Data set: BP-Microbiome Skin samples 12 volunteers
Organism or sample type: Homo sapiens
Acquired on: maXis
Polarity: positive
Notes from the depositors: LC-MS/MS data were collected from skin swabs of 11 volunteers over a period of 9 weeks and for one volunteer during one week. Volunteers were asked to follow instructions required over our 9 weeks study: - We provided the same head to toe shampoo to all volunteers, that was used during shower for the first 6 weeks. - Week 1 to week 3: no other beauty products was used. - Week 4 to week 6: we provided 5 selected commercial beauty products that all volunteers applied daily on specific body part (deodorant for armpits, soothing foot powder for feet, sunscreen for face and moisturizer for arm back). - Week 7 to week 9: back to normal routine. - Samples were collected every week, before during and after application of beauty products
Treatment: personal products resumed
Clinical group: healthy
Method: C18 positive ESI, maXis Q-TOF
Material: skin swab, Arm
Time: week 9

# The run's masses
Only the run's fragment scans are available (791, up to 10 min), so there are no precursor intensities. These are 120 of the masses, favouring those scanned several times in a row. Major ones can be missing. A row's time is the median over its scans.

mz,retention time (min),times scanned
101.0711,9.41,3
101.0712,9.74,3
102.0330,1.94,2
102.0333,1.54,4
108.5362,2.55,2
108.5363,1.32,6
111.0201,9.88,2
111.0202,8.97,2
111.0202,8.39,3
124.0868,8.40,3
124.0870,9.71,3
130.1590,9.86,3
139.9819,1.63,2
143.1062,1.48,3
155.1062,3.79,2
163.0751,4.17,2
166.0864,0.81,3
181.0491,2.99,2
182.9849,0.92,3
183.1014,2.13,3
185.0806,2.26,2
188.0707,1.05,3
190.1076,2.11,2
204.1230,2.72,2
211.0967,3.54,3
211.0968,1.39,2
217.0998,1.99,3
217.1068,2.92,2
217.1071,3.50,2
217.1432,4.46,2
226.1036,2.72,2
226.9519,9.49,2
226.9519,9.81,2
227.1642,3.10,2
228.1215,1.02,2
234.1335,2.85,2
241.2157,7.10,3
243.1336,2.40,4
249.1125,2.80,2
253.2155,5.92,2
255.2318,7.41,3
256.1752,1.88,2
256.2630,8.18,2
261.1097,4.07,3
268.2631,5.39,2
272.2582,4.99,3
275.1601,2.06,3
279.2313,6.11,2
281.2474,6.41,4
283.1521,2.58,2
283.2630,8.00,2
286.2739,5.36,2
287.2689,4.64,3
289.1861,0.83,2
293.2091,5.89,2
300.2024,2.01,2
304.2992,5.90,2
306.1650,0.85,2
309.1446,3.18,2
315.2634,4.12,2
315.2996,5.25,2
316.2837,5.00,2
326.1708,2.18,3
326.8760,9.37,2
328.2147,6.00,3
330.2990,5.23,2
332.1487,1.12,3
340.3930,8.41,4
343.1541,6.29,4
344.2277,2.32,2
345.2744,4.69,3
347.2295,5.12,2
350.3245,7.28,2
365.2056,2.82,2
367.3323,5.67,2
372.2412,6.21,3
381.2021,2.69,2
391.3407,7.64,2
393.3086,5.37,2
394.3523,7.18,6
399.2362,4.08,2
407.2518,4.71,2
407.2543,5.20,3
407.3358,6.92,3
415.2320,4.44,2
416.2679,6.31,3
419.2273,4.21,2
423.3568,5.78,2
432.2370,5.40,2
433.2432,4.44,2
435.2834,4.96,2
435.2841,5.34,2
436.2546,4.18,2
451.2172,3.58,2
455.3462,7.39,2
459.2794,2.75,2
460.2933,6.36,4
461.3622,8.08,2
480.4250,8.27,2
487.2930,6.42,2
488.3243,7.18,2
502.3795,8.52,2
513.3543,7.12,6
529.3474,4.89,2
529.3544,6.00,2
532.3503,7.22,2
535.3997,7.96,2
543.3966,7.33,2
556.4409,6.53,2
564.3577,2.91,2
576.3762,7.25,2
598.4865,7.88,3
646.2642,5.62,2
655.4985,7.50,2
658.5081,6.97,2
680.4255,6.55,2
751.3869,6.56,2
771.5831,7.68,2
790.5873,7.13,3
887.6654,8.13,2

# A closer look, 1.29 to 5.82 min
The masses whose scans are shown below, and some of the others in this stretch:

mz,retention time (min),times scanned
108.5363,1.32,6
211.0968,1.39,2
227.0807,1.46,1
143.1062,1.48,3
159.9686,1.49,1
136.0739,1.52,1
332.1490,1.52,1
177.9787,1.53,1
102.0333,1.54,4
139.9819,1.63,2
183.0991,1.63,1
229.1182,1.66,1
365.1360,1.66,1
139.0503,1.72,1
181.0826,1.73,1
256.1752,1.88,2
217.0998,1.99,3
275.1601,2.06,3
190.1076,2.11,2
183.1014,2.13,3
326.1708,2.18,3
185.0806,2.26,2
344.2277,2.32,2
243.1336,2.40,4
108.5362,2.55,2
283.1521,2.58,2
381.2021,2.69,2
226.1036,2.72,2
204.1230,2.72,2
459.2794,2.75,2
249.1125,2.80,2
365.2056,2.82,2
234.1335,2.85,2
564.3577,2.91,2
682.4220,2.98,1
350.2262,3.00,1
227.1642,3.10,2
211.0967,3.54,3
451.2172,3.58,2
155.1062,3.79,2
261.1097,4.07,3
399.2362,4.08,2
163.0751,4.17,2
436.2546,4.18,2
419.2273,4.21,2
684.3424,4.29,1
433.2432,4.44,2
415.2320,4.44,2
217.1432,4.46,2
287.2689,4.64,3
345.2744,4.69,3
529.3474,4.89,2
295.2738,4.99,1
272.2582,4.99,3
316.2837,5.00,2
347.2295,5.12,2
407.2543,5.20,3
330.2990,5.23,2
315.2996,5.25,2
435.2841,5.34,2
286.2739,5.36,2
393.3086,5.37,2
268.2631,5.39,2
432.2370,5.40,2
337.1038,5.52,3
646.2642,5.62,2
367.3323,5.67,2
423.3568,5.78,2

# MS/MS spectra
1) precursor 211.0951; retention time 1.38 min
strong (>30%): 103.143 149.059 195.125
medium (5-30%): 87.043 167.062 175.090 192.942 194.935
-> Tentative composition C11H15O4+. A better scan would help confirm this. Much of the strong signal is not assigned to this ion.

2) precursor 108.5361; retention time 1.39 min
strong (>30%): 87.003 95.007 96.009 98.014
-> Reads as inorganic or metal-containing ion. A better scan would help confirm this.

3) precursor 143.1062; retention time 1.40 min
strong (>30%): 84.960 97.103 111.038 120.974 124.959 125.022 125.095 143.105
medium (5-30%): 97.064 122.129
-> Neutral losses: H2O to 125.095, C2H6O to 97.064. Fragments: 125.095 C8H13O+, 97.064 C6H9O+. Likely formula C8H14O2 ([M+H]+, ion C8H15O2+).

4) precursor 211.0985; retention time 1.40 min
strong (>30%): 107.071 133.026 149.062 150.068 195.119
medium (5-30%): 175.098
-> Tentative composition C11H15O4+. A better scan would help confirm this. Much of the strong signal is not assigned to this ion.

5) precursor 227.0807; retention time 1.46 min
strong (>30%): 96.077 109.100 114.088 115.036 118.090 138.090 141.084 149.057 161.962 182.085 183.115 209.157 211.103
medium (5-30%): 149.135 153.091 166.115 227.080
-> The ion is C11H12N2NaO2+. Another ion of the same compound would help confirm this. Much of the strong signal is not assigned to this ion.

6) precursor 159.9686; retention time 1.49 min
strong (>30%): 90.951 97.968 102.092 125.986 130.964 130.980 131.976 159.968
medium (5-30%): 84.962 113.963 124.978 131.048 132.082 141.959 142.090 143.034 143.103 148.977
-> Neutral losses: CH2O2 to 113.963. Tentative composition C4H2NO4S+. A better scan would help confirm this. Much of the strong signal is not assigned to this ion.

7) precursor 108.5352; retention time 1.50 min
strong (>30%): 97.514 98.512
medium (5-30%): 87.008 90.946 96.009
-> Reads as inorganic or metal-containing ion. A better scan would help confirm this.

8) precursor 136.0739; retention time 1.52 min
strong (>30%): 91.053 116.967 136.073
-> Neutral losses: CH3NO to 91.053. The ion is C6H11NNaO+. Another ion of the same compound would help confirm this.

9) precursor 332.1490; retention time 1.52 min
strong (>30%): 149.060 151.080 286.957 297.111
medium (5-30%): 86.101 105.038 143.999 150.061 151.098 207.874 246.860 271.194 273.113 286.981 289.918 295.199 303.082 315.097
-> Neutral losses: H2O + NH3 to 297.111. Fragments: 297.111 C18H17O4+, 273.113 C16H17O4+, 151.098 C6H15O4+, 149.060 C9H9O2+. Tentative composition C18H22NO5+. Much of the strong signal is not assigned to this ion.

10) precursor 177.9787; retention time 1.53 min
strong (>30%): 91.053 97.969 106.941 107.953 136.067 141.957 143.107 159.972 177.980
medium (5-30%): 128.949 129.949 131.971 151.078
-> Neutral losses: 2 H2O to 141.957. Tentative composition C4H4NO5S+. Another ion of the same compound would help confirm this. Much of the strong signal is not assigned to this ion.

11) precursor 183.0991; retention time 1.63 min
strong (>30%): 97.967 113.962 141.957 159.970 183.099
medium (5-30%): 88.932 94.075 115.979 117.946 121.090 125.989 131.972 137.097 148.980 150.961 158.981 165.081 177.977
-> Reads as inorganic or metal-containing ion.

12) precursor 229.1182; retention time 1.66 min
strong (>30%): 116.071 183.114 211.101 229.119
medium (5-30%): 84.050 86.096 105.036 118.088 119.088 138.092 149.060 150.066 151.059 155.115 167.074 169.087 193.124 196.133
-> The ion is C10H17N2O4+. A better scan would help confirm this.

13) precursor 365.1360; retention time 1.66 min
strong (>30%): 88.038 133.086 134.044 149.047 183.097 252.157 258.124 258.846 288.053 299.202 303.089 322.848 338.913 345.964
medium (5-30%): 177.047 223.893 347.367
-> Tentative composition C20H22NaO5+. Another ion of the same compound would help confirm this. Much of the strong signal is not assigned to this ion.

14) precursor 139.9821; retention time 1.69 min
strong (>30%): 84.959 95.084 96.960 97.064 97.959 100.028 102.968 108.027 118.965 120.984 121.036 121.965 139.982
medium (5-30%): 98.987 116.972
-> Reads as inorganic or metal-containing ion. A better scan would help confirm this.

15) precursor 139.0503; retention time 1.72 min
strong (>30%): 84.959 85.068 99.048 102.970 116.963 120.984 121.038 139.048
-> Likely formula C6H6N2O2 ([M+H]+, ion C6H7N2O2+). Much of the strong signal is not assigned to this ion.

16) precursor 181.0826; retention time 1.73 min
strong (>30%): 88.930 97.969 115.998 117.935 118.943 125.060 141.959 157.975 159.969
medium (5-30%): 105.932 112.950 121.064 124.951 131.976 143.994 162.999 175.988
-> Tentative composition C8H14NaO3+. Another ion of the same compound would help confirm this. Much of the strong signal is not assigned to this ion.

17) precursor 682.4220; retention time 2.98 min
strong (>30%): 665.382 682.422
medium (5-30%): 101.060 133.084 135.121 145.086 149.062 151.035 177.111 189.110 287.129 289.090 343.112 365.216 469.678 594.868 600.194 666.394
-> Tentative composition C29H64NO16+. The call may need more than this one scan.

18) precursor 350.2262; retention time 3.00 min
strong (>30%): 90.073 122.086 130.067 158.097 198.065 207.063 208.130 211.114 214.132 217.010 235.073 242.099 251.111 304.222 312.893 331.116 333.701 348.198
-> Neutral losses: CH2O2 to 304.222. By mass alone: 158.097 C11H12N+. No formula scored well. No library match.

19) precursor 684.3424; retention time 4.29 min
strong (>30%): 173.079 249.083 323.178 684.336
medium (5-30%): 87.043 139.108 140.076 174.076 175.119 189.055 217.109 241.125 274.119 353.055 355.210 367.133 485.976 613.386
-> By mass alone: 87.043 C4H7O2+. No formula scored well. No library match.

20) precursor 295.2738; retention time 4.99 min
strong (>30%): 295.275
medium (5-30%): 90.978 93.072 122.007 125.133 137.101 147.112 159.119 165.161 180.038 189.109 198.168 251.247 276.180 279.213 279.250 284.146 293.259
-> By mass alone: 125.133 C9H17+. No formula scored well. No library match.

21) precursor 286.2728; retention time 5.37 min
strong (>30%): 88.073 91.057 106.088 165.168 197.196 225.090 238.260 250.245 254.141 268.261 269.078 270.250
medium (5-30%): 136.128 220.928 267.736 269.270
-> Neutral losses: H2O to 268.261. Fragments: 268.261 C17H34NO+, 106.088 C4H12NO2+. Tentative composition C17H36NO2+. Much of the strong signal is not assigned to this ion.

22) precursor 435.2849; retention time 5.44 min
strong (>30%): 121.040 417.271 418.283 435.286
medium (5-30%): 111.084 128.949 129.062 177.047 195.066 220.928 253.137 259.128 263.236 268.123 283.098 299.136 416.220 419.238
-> Neutral losses: H2O to 417.271. Tentative composition C24H39N2O5+. A better scan would help confirm this.

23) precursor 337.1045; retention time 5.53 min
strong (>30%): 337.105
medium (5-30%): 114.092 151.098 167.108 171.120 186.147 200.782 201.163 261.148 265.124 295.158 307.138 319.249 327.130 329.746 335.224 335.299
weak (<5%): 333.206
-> Tentative composition C18H18NaO5+. Another ion of the same compound would help confirm this.

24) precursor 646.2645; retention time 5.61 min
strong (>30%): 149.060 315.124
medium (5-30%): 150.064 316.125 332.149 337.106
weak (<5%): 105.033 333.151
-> Likely Diethylene glycol dibenzoate, O=C(OCCOCCOC(=O)c1ccccc1)c1ccccc1 (C18H18O5, [2M+NH4]+). Another ion of the same compound would help confirm this.

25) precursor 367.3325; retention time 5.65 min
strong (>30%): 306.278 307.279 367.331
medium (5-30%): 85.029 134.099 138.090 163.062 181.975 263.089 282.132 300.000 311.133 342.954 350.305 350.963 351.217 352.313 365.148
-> Neutral losses: NH3 to 350.305. Fragments: 350.305 C22H40NO2+, 306.278 C20H36NO+, 85.029 C4H5O2+. Tentative composition C22H43N2O2+.
Structure candidates, most likely first:
- N-[2-(2-hydroxyethylamino)ethyl]octadeca-9,12-dienamide, CCCCCC=CCC=CCCCCCCCC(=O)NCCNCCO as [M+H]+ (0.14)
- CCCCCCC(O)CC=CCCCCCCCC(=O)NCCNCCO as [M+H-H2O]+ (0.10)
- something else (0.76)

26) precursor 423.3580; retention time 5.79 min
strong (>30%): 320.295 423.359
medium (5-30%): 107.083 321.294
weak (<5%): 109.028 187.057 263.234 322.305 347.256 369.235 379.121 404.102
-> Fragment formulas: 320.295 C21H38NO+, 263.234 C13H31N2O3+, 109.028 C6H5O2+. Tentative composition C25H47N2O3+.
Structure candidates, most likely first:
- CCCCCC=CCC=CCCCCCCCC(=O)NCCC[N+](C)(C)CC(=O)[O-] as [M+H]+ (0.29)
- CCCCCCC(O)CC=CCCCCCCCC(=O)NCCC[N+](C)(C)CC(=O)[O-] as [M+H-H2O]+ (0.13)
- something else (0.58)

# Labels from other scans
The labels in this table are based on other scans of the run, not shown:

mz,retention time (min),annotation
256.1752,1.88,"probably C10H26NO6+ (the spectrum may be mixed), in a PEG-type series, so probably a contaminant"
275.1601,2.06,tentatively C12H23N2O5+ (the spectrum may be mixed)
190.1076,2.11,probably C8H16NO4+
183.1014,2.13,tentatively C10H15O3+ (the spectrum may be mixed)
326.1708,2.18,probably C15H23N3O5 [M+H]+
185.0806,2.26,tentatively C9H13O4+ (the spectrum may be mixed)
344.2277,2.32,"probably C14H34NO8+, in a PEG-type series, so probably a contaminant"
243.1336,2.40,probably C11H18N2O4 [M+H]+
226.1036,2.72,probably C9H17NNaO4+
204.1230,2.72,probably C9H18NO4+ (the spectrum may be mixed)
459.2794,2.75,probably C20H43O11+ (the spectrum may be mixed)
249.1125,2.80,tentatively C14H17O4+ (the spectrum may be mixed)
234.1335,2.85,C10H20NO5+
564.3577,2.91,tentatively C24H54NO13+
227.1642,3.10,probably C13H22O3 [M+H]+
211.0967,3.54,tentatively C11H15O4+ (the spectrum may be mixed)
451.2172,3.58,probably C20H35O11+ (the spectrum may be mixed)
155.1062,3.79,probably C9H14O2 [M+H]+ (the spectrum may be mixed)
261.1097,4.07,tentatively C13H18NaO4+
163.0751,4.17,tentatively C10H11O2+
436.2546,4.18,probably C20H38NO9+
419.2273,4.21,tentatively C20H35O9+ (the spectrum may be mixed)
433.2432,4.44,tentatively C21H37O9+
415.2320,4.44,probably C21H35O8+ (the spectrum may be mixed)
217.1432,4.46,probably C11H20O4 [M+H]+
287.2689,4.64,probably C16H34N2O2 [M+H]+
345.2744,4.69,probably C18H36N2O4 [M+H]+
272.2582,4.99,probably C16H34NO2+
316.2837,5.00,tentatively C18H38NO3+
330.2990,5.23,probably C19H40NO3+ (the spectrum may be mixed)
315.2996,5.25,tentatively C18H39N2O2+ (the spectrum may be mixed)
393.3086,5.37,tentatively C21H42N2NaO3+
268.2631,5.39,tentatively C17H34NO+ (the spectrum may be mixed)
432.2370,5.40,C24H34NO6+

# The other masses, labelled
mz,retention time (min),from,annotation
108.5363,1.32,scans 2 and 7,probably an inorganic or metal-containing ion
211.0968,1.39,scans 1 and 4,tentatively C11H15O4+ (the spectrum may be mixed)
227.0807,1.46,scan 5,probably C11H12N2NaO2+ (the spectrum may be mixed)
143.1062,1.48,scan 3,probably C8H14O2 [M+H]+
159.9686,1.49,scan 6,tentatively C4H2NO4S+ (the spectrum may be mixed)
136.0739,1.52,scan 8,probably C6H11NNaO+
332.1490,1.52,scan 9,tentatively C18H22NO5+ (the spectrum may be mixed)
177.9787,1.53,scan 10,tentatively C4H4NO5S+ (the spectrum may be mixed)
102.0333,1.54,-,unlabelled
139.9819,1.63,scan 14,probably an inorganic or metal-containing ion
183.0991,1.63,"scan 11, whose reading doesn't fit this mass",unlabelled
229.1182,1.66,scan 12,probably C10H17N2O4+
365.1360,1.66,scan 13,tentatively C20H22NaO5+ (the spectrum may be mixed)
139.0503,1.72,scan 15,probably C6H6N2O2 [M+H]+ (the spectrum may be mixed)
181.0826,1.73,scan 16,tentatively C8H14NaO3+ (the spectrum may be mixed)
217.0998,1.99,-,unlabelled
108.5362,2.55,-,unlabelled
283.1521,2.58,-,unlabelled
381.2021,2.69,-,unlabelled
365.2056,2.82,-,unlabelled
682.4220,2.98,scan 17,tentatively C29H64NO16+
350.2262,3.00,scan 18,unlabelled
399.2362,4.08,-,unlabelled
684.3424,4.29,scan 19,unlabelled
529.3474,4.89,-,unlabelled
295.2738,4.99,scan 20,unlabelled
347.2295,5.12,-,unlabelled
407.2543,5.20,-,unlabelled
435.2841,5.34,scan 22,tentatively C24H39N2O5+
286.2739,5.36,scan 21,tentatively C17H36NO2+ (the spectrum may be mixed)
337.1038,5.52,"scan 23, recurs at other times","tentatively C18H18NaO5+ (perhaps background, or a peak's tail)"
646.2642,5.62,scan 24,"likely Diethylene glycol dibenzoate, C18H18O5 [2M+NH4]+, usually a lab contaminant"
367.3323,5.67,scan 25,tentatively C22H43N2O2+
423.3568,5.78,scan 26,tentatively C25H47N2O3+